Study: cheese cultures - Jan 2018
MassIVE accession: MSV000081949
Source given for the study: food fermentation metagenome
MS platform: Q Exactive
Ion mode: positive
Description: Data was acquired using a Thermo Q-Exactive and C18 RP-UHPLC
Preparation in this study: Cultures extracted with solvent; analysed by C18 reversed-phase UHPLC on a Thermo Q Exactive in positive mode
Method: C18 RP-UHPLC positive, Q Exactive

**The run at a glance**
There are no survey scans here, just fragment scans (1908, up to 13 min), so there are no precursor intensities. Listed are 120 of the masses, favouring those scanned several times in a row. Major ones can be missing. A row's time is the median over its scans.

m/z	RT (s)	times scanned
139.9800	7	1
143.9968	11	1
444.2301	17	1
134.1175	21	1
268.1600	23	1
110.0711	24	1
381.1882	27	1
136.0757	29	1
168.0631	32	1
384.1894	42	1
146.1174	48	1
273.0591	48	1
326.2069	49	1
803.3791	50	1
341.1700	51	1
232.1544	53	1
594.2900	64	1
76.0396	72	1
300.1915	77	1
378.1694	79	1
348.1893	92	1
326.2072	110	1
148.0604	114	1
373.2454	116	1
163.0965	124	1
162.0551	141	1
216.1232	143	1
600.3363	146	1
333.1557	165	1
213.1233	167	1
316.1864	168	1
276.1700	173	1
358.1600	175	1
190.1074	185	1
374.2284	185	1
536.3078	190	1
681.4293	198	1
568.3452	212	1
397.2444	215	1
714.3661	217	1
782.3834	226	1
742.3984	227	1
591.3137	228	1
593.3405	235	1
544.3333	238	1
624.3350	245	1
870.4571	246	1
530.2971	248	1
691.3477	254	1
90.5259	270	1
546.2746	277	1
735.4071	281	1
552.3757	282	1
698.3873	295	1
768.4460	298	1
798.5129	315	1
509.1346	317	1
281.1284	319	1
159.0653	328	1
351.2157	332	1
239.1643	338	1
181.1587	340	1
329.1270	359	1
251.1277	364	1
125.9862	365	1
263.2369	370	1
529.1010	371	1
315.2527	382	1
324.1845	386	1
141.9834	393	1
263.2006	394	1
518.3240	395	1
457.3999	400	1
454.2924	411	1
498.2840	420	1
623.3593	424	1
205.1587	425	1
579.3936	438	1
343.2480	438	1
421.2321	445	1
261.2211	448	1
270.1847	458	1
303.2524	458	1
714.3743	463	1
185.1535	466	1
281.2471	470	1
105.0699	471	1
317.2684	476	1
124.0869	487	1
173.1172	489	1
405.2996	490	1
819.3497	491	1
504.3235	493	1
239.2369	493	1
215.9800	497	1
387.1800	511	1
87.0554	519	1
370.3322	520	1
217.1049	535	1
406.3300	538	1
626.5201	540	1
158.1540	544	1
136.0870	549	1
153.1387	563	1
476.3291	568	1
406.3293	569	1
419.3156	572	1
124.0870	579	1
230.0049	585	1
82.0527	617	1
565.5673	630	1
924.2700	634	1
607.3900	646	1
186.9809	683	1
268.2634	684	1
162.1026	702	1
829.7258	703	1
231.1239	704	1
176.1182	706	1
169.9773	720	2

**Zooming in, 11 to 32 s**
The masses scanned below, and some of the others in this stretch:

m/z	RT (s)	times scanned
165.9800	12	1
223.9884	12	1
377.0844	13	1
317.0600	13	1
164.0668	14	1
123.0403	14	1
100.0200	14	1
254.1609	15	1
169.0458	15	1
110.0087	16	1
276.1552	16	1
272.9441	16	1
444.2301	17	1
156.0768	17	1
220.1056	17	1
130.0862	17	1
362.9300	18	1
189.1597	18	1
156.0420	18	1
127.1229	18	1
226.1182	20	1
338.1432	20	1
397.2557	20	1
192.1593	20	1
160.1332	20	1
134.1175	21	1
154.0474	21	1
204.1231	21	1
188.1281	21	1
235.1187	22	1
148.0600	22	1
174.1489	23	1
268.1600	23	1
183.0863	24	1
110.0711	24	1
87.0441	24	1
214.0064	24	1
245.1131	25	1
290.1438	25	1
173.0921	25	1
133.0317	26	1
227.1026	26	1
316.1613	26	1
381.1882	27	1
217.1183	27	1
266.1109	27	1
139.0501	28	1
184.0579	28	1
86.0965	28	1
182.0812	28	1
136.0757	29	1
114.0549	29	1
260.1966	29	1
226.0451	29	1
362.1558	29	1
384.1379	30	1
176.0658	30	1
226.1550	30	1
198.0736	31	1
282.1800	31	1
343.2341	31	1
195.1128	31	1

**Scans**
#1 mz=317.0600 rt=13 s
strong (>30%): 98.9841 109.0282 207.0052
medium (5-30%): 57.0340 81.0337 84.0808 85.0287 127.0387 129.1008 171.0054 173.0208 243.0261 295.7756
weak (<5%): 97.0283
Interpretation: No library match. No confident formula. Fragments with one fitting formula: 127.0387 C6H7O3+, 109.0282 C6H5O2+, 85.0287 C4H5O2+, 84.0808 C5H10N+, 81.0337 C5H5O+, 57.0340 C3H5O+.

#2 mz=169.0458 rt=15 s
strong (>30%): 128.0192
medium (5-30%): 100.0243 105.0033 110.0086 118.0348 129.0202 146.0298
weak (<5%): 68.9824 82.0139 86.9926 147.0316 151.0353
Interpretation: Probably not a sample metabolite as such: magnesium adduct ion, MgC5H9N2O3+. Confidence 0.93.

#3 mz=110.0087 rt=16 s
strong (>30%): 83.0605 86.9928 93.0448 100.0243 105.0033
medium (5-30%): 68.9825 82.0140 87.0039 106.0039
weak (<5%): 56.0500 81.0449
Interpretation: Probably not a sample metabolite as such: magnesium adduct ion, MgC3H4NO2+. Confidence 0.80.

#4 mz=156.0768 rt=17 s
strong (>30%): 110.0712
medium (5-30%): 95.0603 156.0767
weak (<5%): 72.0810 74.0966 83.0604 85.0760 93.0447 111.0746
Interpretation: histidine, NC(Cc1c[nH]cn1)C(=O)O; C6H9N3O2, [M+H]+. No standard was run. Confidence 0.91. Likely class: Carboxylic acids and derivatives.
Peaks: m/z 95.0603 C5H7N2+ (loss of CH3NO2) | m/z 110.0712 C5H8N3+ histidine immonium | m/z 156.0767 C6H10N3O2+ precursor
Candidates for C6H9N3O2 [M+H]+, with the chance of each: histidine, NC(Cc1c[nH]cn1)C(=O)O: 91% | something else: 9%

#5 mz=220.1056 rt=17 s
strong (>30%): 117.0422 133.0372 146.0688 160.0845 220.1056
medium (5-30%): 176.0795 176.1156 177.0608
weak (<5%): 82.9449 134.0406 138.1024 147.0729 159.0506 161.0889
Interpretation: Ion C9H15N3NaO2+, likely [M+Na]+ of C9H15N3O2; structure open. Confidence 0.99. Likely class: Carboxylic acids and derivatives.
Peaks: m/z 117.0422 C5H6N2Na+ | m/z 133.0372 C5H6N2NaO+ (loss of C4H9NO) | m/z 146.0688 C6H9N3Na+ (loss of C3H6O2) | m/z 160.0845 C7H11N3Na+ (loss of C2H4O2) | m/z 176.0795 C7H11N3NaO+ (loss of C2H4O) | m/z 176.1156 C8H15N3Na+ (loss of CO2) | m/z 220.1056 C9H15N3NaO2+ precursor
Candidates for C9H15N3O2 [M+Na]+, with the chance of each: Hercynine, C[N+](C)(C)C(Cc1cnc[nH]1)C(=O)[O-]: 35% | 2-[ethyl(methyl)amino]-3-(1H-imidazol-5-yl)propanoic acid, CCN(C)C(Cc1cnc[nH]1)C(=O)O: 10% | something else: 55%

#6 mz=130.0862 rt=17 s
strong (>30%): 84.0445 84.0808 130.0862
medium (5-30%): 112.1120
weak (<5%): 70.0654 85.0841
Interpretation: The ion is C6H12NO2+. May be an in-source fragment. Confidence 1.00.
Peaks: m/z 84.0445 C4H6NO+ (loss of C2H6O) | m/z 84.0808 C5H10N+ (loss of CH2O2) | m/z 130.0862 C6H12NO2+ precursor

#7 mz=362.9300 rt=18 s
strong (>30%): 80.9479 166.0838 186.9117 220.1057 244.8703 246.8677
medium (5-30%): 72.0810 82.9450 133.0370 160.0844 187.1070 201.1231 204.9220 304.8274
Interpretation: Reads as salt cluster ion. This scan alone may not settle the call. Confidence 0.95.

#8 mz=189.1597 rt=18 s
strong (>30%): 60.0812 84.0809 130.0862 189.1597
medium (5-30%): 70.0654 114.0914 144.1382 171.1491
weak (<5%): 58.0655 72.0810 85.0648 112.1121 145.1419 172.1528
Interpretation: [M+H]+ of Nepsilon,nepsilon,nepsilon-trimethyllysine (C9H20N2O2); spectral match. C[N+](C)(C)CCCCC(N)C(=O)[O-]. Compound class: Organic acids and derivatives / Carboxylic acids and derivatives.
Peaks: m/z 60.0812 C3H10N+ protonated trimethylamine | m/z 84.0809 C5H10N+ | m/z 130.0862 C6H12NO2+ (loss of C3H9N) | m/z 144.1382 C8H18NO+ (loss of CH3NO) | m/z 189.1597 C9H21N2O2+ precursor

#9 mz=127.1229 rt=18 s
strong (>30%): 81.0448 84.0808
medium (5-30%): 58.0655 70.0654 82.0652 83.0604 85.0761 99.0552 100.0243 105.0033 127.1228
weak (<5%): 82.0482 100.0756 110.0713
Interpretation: The ion is C7H15N2+.

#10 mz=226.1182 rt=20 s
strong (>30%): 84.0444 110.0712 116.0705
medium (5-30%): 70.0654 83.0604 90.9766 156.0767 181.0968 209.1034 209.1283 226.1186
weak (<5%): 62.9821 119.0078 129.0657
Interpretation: Ion C10H16N3O3+, likely [M+H]+ of C10H15N3O3; structure open. Confidence 0.79.
Peaks: m/z 70.0654 C4H8N+ | m/z 83.0604 C4H7N2+ | m/z 84.0444 C4H6NO+ | m/z 110.0712 C5H8N3+ | m/z 116.0705 C5H10NO2+ | m/z 129.0657 C5H9N2O2+ (loss of C5H7NO) | m/z 156.0767 C6H10N3O2+ (loss of C4H6O) | m/z 181.0968 C9H13N2O2+ (loss of CH3NO) | m/z 226.1186 C10H16N3O3+ precursor
Candidates, with the chance of each: NC1=NC(C(=O)N2CCCC2C(=O)O)CC1 as [M+H]+ (in silico): 12% | glutaminylproline, NC(=O)CCC(N)C(=O)N1CCCC1C(=O)O as [M+H-H2O]+: 11% | N#CCCC(N)C(=O)N1CCCC1C(=O)O as [M+H]+ (in silico): 5% | something else: 72%

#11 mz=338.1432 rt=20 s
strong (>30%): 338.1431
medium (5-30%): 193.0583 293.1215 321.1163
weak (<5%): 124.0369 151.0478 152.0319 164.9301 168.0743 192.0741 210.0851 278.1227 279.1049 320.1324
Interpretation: Ion C12H21N5NaO5+, likely [M+Na]+ of C12H21N5O5; structure open. Confidence 0.99. Likely class: Carboxylic acids and derivatives.
Peaks: m/z 124.0369 C4H7NNaO2+ | m/z 151.0478 C5H8N2NaO2+ | m/z 152.0319 C5H7NNaO3+ | m/z 168.0743 C5H11N3NaO2+ | m/z 192.0741 C7H11N3NaO2+ | m/z 193.0583 C7H10N2NaO3+ | m/z 210.0851 C7H13N3NaO3+ | m/z 278.1227 C10H17N5NaO3+ (loss of C2H4O2) | m/z 293.1215 C11H18N4NaO4+ (loss of CH3NO) | m/z 320.1324 C12H19N5NaO4+ (loss of H2O) | m/z 321.1163 C12H18N4NaO5+ (loss of NH3) | m/z 338.1431 C12H21N5NaO5+ precursor
Candidates for C12H21N5O5 [M+Na]+, with the chance of each: N2-Acetyl-glutaminyl-glutamamide, CC(=O)NC(CCC(N)=O)C(=O)NC(CCC(N)=O)C(N)=O: 54% | something else: 46%

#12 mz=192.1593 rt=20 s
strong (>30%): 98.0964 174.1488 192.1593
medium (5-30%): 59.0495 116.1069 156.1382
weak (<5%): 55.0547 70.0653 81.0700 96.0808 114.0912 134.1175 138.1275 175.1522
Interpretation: [M+H]+, C9H21NO3, CC(O)CN(CC(C)O)CC(C)O, Triisopropanolamine [level 2].
Peaks: m/z 59.0495 C3H7O+ | m/z 81.0700 C6H9+ | m/z 96.0808 C6H10N+ | m/z 98.0964 C6H12N+ | m/z 114.0912 C6H12NO+ | m/z 116.1069 C6H14NO+ (loss of C3H8O2) | m/z 138.1275 C9H16N+ (loss of 3 H2O) | m/z 156.1382 C9H18NO+ (loss of 2 H2O) | m/z 174.1488 C9H20NO2+ (loss of H2O) | m/z 192.1593 C9H22NO3+ precursor

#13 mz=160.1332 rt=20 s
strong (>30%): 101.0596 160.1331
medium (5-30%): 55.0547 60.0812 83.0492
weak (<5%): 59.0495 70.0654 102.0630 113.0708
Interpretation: The ion is C8H18NO2+. Confidence 1.00.
Peaks: m/z 55.0547 C4H7+ | m/z 60.0812 C3H10N+ | m/z 70.0654 C4H8N+ (loss of C4H10O2) | m/z 83.0492 C5H7O+ | m/z 101.0596 C5H9O2+ (loss of C3H9N) | m/z 160.1331 C8H18NO2+ precursor

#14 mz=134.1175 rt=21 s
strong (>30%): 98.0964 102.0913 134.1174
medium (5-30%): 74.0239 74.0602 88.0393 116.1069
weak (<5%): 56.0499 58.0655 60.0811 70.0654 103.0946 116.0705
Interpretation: Ion formula probably C6H16NO2+. Confidence 0.74.
Peaks: m/z 58.0655 C3H8N+ (loss of C3H8O2) | m/z 74.0602 C3H8NO+ (loss of C3H8O) | m/z 98.0964 C6H12N+ (loss of 2 H2O) | m/z 102.0913 C5H12NO+ (loss of CH4O) | m/z 116.1069 C6H14NO+ (loss of H2O) | m/z 134.1174 C6H16NO2+ precursor

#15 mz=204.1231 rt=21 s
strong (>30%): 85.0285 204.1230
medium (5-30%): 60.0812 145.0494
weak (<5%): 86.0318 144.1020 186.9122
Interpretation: The ion is C9H18NO4+. Confidence 1.00.
Peaks: m/z 60.0812 C3H10N+ | m/z 85.0285 C4H5O2+ | m/z 145.0494 C6H9O4+ (loss of C3H9N) | m/z 204.1230 C9H18NO4+ precursor

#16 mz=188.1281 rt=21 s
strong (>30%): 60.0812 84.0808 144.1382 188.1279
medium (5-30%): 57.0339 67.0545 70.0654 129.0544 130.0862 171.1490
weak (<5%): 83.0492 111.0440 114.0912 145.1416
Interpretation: The ion is C9H18NO3+. Confidence 0.99.
Peaks: m/z 57.0339 C3H5O+ | m/z 60.0812 C3H10N+ | m/z 67.0545 C5H7+ | m/z 70.0654 C4H8N+ | m/z 84.0808 C5H10N+ | m/z 114.0912 C6H12NO+ (loss of C3H6O2) | m/z 129.0544 C6H9O3+ (loss of C3H9N) | m/z 130.0862 C6H12NO2+ (loss of C3H6O) | m/z 144.1382 C8H18NO+ (loss of CO2) | m/z 188.1279 C9H18NO3+ precursor

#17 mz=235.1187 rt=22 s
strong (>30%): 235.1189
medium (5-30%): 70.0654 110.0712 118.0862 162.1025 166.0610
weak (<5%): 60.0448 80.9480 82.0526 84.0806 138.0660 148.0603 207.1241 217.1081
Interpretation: Formula C11H14N4O2, ion [M+H]+. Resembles Cyclo(his-pro) (O=C1NC(Cc2cnc[nH]2)C(=O)N2CCCC12) but not peak for peak; possibly an isomer.
Peaks: m/z 70.0654 C4H8N+ | m/z 110.0712 C5H8N3+ | m/z 138.0660 C6H8N3O+ (loss of C5H7NO) | m/z 162.1025 C9H12N3+ (loss of C2H3NO2) | m/z 166.0610 C7H8N3O2+ (loss of C4H7N) | m/z 207.1241 C10H15N4O+ (loss of CO) | m/z 217.1081 C11H13N4O+ (loss of H2O) | m/z 235.1189 C11H15N4O2+ precursor

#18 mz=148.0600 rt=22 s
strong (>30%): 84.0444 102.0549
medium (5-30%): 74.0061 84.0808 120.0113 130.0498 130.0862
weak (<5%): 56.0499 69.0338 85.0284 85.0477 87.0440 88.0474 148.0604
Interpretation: [M+H]+ of glutamic acid (C5H9NO4); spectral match. NC(CCC(=O)O)C(=O)O. (Organic acids and derivatives / Carboxylic acids and derivatives).
Peaks: m/z 56.0499 C3H6N+ (loss of C2H4O4) | m/z 84.0444 C4H6NO+ (loss of CH2O2 + H2O) | m/z 85.0284 C4H5O2+ (loss of CH5NO2) | m/z 102.0549 C4H8NO2+ (loss of CH2O2) | m/z 130.0498 C5H8NO3+ (loss of H2O) | m/z 148.0604 C5H10NO4+ precursor

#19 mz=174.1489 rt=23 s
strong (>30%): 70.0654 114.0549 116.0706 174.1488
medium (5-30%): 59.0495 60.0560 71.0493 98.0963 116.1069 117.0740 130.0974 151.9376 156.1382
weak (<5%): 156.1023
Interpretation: Appears at about the same time as scan 12, and the two masses fit one molecule, C9H21NO3, as [M+H]+ there and [M+H-H2O]+ here. So this ion is probably C9H20NO2+.
Peaks: m/z 59.0495 C3H7O+ | m/z 70.0654 C4H8N+ | m/z 71.0493 C4H7O+ | m/z 98.0963 C6H12N+ (loss of C3H8O2) | m/z 116.0706 C5H10NO2+ (loss of C4H10) | m/z 116.1069 C6H14NO+ (loss of C3H6O) | m/z 156.1382 C9H18NO+ (loss of H2O) | m/z 174.1488 C9H20NO2+ precursor

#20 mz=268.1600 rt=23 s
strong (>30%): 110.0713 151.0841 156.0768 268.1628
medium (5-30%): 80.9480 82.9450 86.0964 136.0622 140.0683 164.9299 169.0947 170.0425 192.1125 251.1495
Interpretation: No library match. No confident formula. Fragments with one fitting formula: 110.0713 C5H8N3+. Possible markers: 110.0713 (histidine immonium).

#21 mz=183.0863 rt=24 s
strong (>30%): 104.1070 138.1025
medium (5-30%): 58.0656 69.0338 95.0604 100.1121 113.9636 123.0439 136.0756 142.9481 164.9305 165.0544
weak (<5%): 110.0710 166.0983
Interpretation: The ion is C6H15O6+. This scan alone may not settle the call. Some main peaks are unassigned, so the spectrum may be mixed.

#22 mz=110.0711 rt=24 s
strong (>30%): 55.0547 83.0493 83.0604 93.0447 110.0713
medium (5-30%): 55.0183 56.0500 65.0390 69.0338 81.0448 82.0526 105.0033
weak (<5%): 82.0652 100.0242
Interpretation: The ion is C5H8N3+. May be an in-source fragment. Confidence 1.00.
Peaks: m/z 55.0547 C4H7+ (loss of CHN3) | m/z 56.0500 C3H6N+ (loss of C2H2N2) | m/z 81.0448 C4H5N2+ (loss of CH3N) | m/z 83.0604 C4H7N2+ (loss of HCN) | m/z 93.0447 C5H5N2+ (loss of NH3) | m/z 110.0713 C5H8N3+ precursor

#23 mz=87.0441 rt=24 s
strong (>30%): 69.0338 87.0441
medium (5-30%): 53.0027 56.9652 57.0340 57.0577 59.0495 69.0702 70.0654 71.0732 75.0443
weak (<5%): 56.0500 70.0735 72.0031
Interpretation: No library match. No confident formula. Losses from the precursor: H2O to 69.0338, CH2O to 57.0340. Fragments with one fitting formula: 69.0338 C4H5O+, 59.0495 C3H7O+, 57.0340 C3H5O+.

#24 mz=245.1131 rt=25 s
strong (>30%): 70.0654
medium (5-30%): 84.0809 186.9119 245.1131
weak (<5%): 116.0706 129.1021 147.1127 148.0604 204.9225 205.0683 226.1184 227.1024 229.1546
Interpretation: [M+H]+ of C10H16N2O5; a weak lead is Prolylglutamic acid, O=C(O)CCC(NC(=O)C1CCCN1)C(=O)O or something close to it. Confidence 0.64.
Peaks: m/z 70.0654 C4H8N+ | m/z 84.0809 C5H10N+ | m/z 129.1021 C6H13N2O+ | m/z 245.1131 C10H17N2O5+ precursor

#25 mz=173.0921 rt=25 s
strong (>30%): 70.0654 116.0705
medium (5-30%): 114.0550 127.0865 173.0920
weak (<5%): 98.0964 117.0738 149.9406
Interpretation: [M+H]+ of C7H12N2O3; probably Glycyl-L-proline, NCC(=O)N1CCCC1C(=O)O or a near isomer. Confidence 0.89. Likely class: Carboxylic acids and derivatives.
Peaks: m/z 70.0654 C4H8N+ | m/z 114.0550 C5H8NO2+ (loss of C2H5NO) | m/z 116.0705 C5H10NO2+ (loss of C2H3NO) | m/z 127.0865 C6H11N2O+ (loss of CH2O2) | m/z 173.0920 C7H13N2O3+ precursor

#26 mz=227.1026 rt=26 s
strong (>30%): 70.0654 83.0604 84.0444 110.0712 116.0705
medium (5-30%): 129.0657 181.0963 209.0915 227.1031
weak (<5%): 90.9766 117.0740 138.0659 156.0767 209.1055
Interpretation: Comes out with scan 24, and together they fit one molecule, C10H16N2O5, as [M+H]+ there and [M+H-H2O]+ here. That would make the ion C10H15N2O4+.
Peaks: m/z 70.0654 C4H8N+ | m/z 83.0604 C4H7N2+ | m/z 84.0444 C4H6NO+ | m/z 116.0705 C5H10NO2+ | m/z 129.0657 C5H9N2O2+ (loss of C5H6O2) | m/z 181.0963 C9H13N2O2+ (loss of CH2O2) | m/z 209.0915 C10H13N2O3+ (loss of H2O) | m/z 227.1031 C10H15N2O4+ precursor
Candidates for C10H14N2O4 [M+H]+, with the chance of each: PyroGlu-Pro, O=C1CCC(C(=O)N2CCCC2C(=O)O)N1: 20% | CC1=NC(C(=O)N2CCCC2C(=O)O)CO1: 3% | something else: 77%

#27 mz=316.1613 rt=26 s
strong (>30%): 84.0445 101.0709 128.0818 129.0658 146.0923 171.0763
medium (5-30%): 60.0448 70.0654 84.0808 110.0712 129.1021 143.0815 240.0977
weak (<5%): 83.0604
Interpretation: [M+H]+ of C12H21N5O5; a weak lead is N2-Acetyl-glutaminyl-glutamamide, CC(=O)NC(CCC(N)=O)C(=O)NC(CCC(N)=O)C(N)=O or something close to it. Confidence 0.57.
Peaks: m/z 60.0448 C2H6NO+ | m/z 70.0654 C4H8N+ | m/z 83.0604 C4H7N2+ | m/z 84.0445 C4H6NO+ | m/z 84.0808 C5H10N+ | m/z 101.0709 C4H9N2O+ | m/z 110.0712 C5H8N3+ | m/z 128.0818 C5H10N3O+ | m/z 129.0658 C5H9N2O2+ | m/z 129.1021 C6H13N2O+ | m/z 143.0815 C6H11N2O2+ | m/z 146.0923 C5H12N3O2+ | m/z 171.0763 C7H11N2O3+ | m/z 240.0977 C10H14N3O4+ (loss of C2H8N2O)

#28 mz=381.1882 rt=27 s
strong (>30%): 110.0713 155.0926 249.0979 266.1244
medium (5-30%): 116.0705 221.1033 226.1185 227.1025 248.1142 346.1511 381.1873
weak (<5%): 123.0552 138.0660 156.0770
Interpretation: Ion C16H25N6O5+, likely [M+H]+ of C16H24N6O5; structure open. Confidence 0.98. Likely class: Carboxylic acids and derivatives.
Peaks: m/z 110.0713 C5H8N3+ | m/z 116.0705 C5H10NO2+ | m/z 123.0552 C6H7N2O+ | m/z 138.0660 C6H8N3O+ | m/z 155.0926 C6H11N4O+ | m/z 156.0770 C6H10N3O2+ | m/z 221.1033 C10H13N4O2+ | m/z 226.1185 C10H16N3O3+ | m/z 227.1025 C10H15N2O4+ | m/z 248.1142 C11H14N5O2+ | m/z 249.0979 C11H13N4O3+ | m/z 266.1244 C11H16N5O3+ | m/z 346.1511 C16H20N5O4+ (loss of H2O + NH3) | m/z 381.1873 C16H25N6O5+ precursor
Candidates for C16H24N6O5 [M+H]+, with the chance of each: NC(=O)CCC(NC(=O)C(N)Cc1cnc[nH]1)C(=O)N1CCCC1C(=O)O: 43% | something else: 57%

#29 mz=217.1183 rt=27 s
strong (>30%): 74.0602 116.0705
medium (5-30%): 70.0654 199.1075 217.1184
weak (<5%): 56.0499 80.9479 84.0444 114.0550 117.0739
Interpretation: C9H16N2O4, seen as [M+H]+. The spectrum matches H-thr-pro-oh, CC(O)C(N)C(=O)N1CCCC1C(=O)O (MSI level 2). Class: Organic acids and derivatives > Carboxylic acids and derivatives.
Peaks: m/z 56.0499 C3H6N+ | m/z 70.0654 C4H8N+ pyrrolinium (proline/pyrrolidine immonium) | m/z 74.0602 C3H8NO+ | m/z 84.0444 C4H6NO+ | m/z 114.0550 C5H8NO2+ | m/z 116.0705 C5H10NO2+ | m/z 199.1075 C9H15N2O3+ (loss of H2O) | m/z 217.1184 C9H17N2O4+ precursor

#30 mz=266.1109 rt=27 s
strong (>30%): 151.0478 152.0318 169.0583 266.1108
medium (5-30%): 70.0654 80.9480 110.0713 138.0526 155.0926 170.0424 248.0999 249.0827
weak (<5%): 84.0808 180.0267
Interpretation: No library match. Ranked ion formulas (unconfirmed): C10H17N3NaO4+ 0.68. If right, neutral C10H17N3O4, [M+Na]+. If C10H17N3NaO4+: fragments: 248.0999 C10H15N3NaO3+, 180.0267 C6H7NNaO4+, 170.0424 C5H9NNaO4+, 169.0583 C5H10N2NaO3+, 152.0318 C5H7NNaO3+, 151.0478 C5H8N2NaO2+, 138.0526 C5H9NNaO2+, 110.0713 C5H8N3+, 84.0808 C5H10N+, 70.0654 C4H8N+.

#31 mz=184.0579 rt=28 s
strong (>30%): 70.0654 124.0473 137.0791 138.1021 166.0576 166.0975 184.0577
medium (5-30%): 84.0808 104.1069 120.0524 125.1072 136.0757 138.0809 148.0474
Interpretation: Ion formula probably C6H11NNaO4+. Another ion of the same compound would help confirm this. Some main peaks are unassigned, so the spectrum may be mixed.

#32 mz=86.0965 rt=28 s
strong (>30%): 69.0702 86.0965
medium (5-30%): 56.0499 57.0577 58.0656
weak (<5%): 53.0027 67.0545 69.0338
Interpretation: The ion is C5H12N+. May be an in-source fragment. Confidence 1.00.
Peaks: m/z 56.0499 C3H6N+ (loss of C2H6) | m/z 58.0656 C3H8N+ (loss of C2H4) | m/z 69.0702 C5H9+ (loss of NH3) | m/z 86.0965 C5H12N+ precursor

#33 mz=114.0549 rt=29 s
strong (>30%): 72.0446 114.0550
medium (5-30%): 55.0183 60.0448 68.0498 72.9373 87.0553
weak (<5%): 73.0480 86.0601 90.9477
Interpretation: The ion is C5H8NO2+. Confidence 1.00.
Peaks: m/z 55.0183 C3H3O+ (loss of C2H5NO) | m/z 60.0448 C2H6NO+ (loss of C3H2O) | m/z 68.0498 C4H6N+ (loss of CH2O2) | m/z 72.0446 C3H6NO+ (loss of C2H2O) | m/z 114.0550 C5H8NO2+ precursor

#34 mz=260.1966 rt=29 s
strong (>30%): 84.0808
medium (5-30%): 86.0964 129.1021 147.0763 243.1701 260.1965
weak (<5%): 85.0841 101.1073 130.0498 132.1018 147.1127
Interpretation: [M+H]+ of H-Lys-Leu-OH (C12H25N3O3); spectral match. C(N)CCCC(N)C(=O)NC(CC(C)C)C(=O)O The isomer Lysyl-Isoleucine (CCC(C)C(NC(=O)C(N)CCCCN)C(=O)O) fits about as well.
Peaks: m/z 84.0808 C5H10N+ | m/z 86.0964 C5H12N+ | m/z 101.1073 C5H13N2+ | m/z 129.1021 C6H13N2O+ | m/z 130.0498 C5H8NO3+ | m/z 132.1018 C6H14NO2+ | m/z 147.0763 C5H11N2O3+ | m/z 147.1127 C6H15N2O2+ | m/z 243.1701 C12H23N2O3+ (loss of NH3) | m/z 260.1965 C12H26N3O3+ precursor

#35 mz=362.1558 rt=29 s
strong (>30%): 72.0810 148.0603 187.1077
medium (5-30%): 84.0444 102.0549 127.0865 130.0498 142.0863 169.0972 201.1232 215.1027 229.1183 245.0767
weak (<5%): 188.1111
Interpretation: [M+H]+ of C14H23N3O8; a weak lead is Asp-Val-Glu, CC(C)C(NC(=O)C(N)CC(=O)O)C(=O)NC(CCC(=O)O)C(=O)O or something close to it. Confidence 0.53. Likely class: Polypeptides.
Peaks: m/z 72.0810 C4H10N+ | m/z 84.0444 C4H6NO+ | m/z 102.0549 C4H8NO2+ | m/z 127.0865 C6H11N2O+ | m/z 130.0498 C5H8NO3+ | m/z 142.0863 C7H12NO2+ | m/z 148.0603 C5H10NO4+ | m/z 169.0972 C8H13N2O2+ | m/z 187.1077 C8H15N2O3+ | m/z 201.1232 C9H17N2O3+ | m/z 215.1027 C9H15N2O4+ | m/z 229.1183 C10H17N2O4+ | m/z 245.0767 C9H13N2O6+
Candidates for C14H23N3O8 [M+H]+, with the chance of each: Asp-Val-Glu, CC(C)C(NC(=O)C(N)CC(=O)O)C(=O)NC(CCC(=O)O)C(=O)O: 42% | Val-Asp-Glu, CC(C)C(N)C(=O)NC(CC(=O)O)C(=O)NC(CCC(=O)O)C(=O)O: 7% | something else: 51%

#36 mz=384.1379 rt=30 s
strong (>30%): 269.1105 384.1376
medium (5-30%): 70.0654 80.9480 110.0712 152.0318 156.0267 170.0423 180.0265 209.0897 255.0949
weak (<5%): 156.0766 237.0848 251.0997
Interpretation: Elutes with scan 35, and the two masses fit one molecule, C14H23N3O8, as [M+H]+ there and [M+Na]+ here. [M+Na]+ of C14H23N3O8; a weak lead is Asp-Val-Glu, CC(C)C(NC(=O)C(N)CC(=O)O)C(=O)NC(CCC(=O)O)C(=O)O or something close to it. Confidence 0.50. Likely class: Polypeptides.
Peaks: m/z 70.0654 C4H8N+ | m/z 110.0712 C5H8N3+ | m/z 152.0318 C5H7NNaO3+ | m/z 156.0267 C4H7NNaO4+ | m/z 156.0766 C6H10N3O2+ | m/z 170.0423 C5H9NNaO4+ | m/z 180.0265 C6H7NNaO4+ | m/z 209.0897 C8H14N2NaO3+ | m/z 237.0848 C9H14N2NaO4+ | m/z 251.0997 C10H16N2NaO4+ | m/z 255.0949 C9H16N2NaO5+ | m/z 269.1105 C10H18N2NaO5+ | m/z 384.1376 C14H23N3NaO8+ precursor
Candidates for C14H23N3O8 [M+Na]+, with the chance of each: Asp-Val-Glu, CC(C)C(NC(=O)C(N)CC(=O)O)C(=O)NC(CCC(=O)O)C(=O)O: 28% | something else: 72%

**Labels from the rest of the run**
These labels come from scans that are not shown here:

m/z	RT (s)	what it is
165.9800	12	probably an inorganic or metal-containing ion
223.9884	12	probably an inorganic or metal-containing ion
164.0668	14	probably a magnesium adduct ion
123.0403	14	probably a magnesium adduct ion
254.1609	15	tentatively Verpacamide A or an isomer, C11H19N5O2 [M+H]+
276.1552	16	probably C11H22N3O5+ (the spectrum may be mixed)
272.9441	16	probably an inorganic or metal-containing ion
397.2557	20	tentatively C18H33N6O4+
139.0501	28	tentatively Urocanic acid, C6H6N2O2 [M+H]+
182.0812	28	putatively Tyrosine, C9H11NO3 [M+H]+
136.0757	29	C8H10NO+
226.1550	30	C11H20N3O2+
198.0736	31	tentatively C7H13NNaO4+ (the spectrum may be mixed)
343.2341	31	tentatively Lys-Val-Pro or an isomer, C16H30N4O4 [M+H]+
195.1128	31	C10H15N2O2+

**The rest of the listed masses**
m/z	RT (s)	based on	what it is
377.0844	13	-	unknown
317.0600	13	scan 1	unknown
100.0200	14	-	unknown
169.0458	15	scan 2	probably a magnesium adduct ion
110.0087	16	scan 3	probably a magnesium adduct ion
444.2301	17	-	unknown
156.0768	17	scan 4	histidine, C6H9N3O2 [M+H]+
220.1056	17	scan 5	probably C9H15N3O2 [M+Na]+
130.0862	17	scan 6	C6H12NO2+
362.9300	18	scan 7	probably a salt cluster ion
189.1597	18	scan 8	putatively Nepsilon,nepsilon,nepsilon-trimethyllysine, C9H20N2O2 [M+H]+
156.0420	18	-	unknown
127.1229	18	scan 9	probably C7H15N2+
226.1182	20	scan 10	probably C10H15N3O3 [M+H]+
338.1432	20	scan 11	probably C12H21N5O5 [M+Na]+
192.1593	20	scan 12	putatively Triisopropanolamine, C9H21NO3 [M+H]+, usually a lab contaminant
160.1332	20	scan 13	C8H18NO2+
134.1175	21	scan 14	tentatively C6H16NO2+
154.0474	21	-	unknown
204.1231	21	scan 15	C9H18NO4+
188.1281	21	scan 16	C9H18NO3+
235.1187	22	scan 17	tentatively Cyclo(his-pro) or an isomer, C11H14N4O2 [M+H]+
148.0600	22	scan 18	putatively glutamic acid, C5H9NO4 [M+H]+
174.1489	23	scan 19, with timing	probably [M+H-H2O]+ of the molecule that gives 192.1593 (putatively Triisopropanolamine), usually a lab contaminant
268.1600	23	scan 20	unknown
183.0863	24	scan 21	probably C6H15O6+ (the spectrum may be mixed)
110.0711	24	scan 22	C5H8N3+
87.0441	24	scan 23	unknown
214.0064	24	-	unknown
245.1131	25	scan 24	tentatively Prolylglutamic acid or an isomer, C10H16N2O5 [M+H]+
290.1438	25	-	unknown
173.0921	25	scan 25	likely Glycyl-L-proline or an isomer, C7H12N2O3 [M+H]+
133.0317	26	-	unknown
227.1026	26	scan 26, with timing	probably [M+H-H2O]+ of the molecule that gives 245.1131 (tentatively Prolylglutamic acid or an isomer)
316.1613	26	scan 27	tentatively N2-Acetyl-glutaminyl-glutamamide or an isomer, C12H21N5O5 [M+H]+
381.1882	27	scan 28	probably C16H24N6O5 [M+H]+
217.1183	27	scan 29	putatively H-thr-pro-oh, C9H16N2O4 [M+H]+
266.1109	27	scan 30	unknown
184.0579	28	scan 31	tentatively C6H11NNaO4+ (the spectrum may be mixed)
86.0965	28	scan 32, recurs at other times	C5H12N+ (perhaps background, or a peak's tail)
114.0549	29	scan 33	C5H8NO2+
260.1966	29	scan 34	putatively H-Lys-Leu-OH or an isomer, C12H25N3O3 [M+H]+
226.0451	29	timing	probably [M+2Na-H]+ of the molecule that gives 182.0812 (putatively Tyrosine)
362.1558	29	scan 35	tentatively Asp-Val-Glu or an isomer, C14H23N3O8 [M+H]+
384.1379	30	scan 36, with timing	probably [M+Na]+ of the molecule that gives 362.1558 (tentatively Asp-Val-Glu or an isomer)
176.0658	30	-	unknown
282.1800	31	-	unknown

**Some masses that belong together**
- At 20 s, 2 masses probably come from one molecule, putatively Triisopropanolamine (C9H21NO3), usually a lab contaminant: 192.1593 [M+H]+ and 174.1489 [M+H-H2O]+.
- At 25 s, 2 masses probably come from one molecule, tentatively Prolylglutamic acid or an isomer (C10H16N2O5): 245.1131 [M+H]+ and 227.1026 [M+H-H2O]+.
- At 28 s, 2 masses probably come from one molecule, putatively Tyrosine (C9H11NO3): 182.0812 [M+H]+ and 226.0451 [M+2Na-H]+.
- At 29 s, 2 masses probably come from one molecule, tentatively Asp-Val-Glu or an isomer (C14H23N3O8): 362.1558 [M+H]+ and 384.1379 [M+Na]+.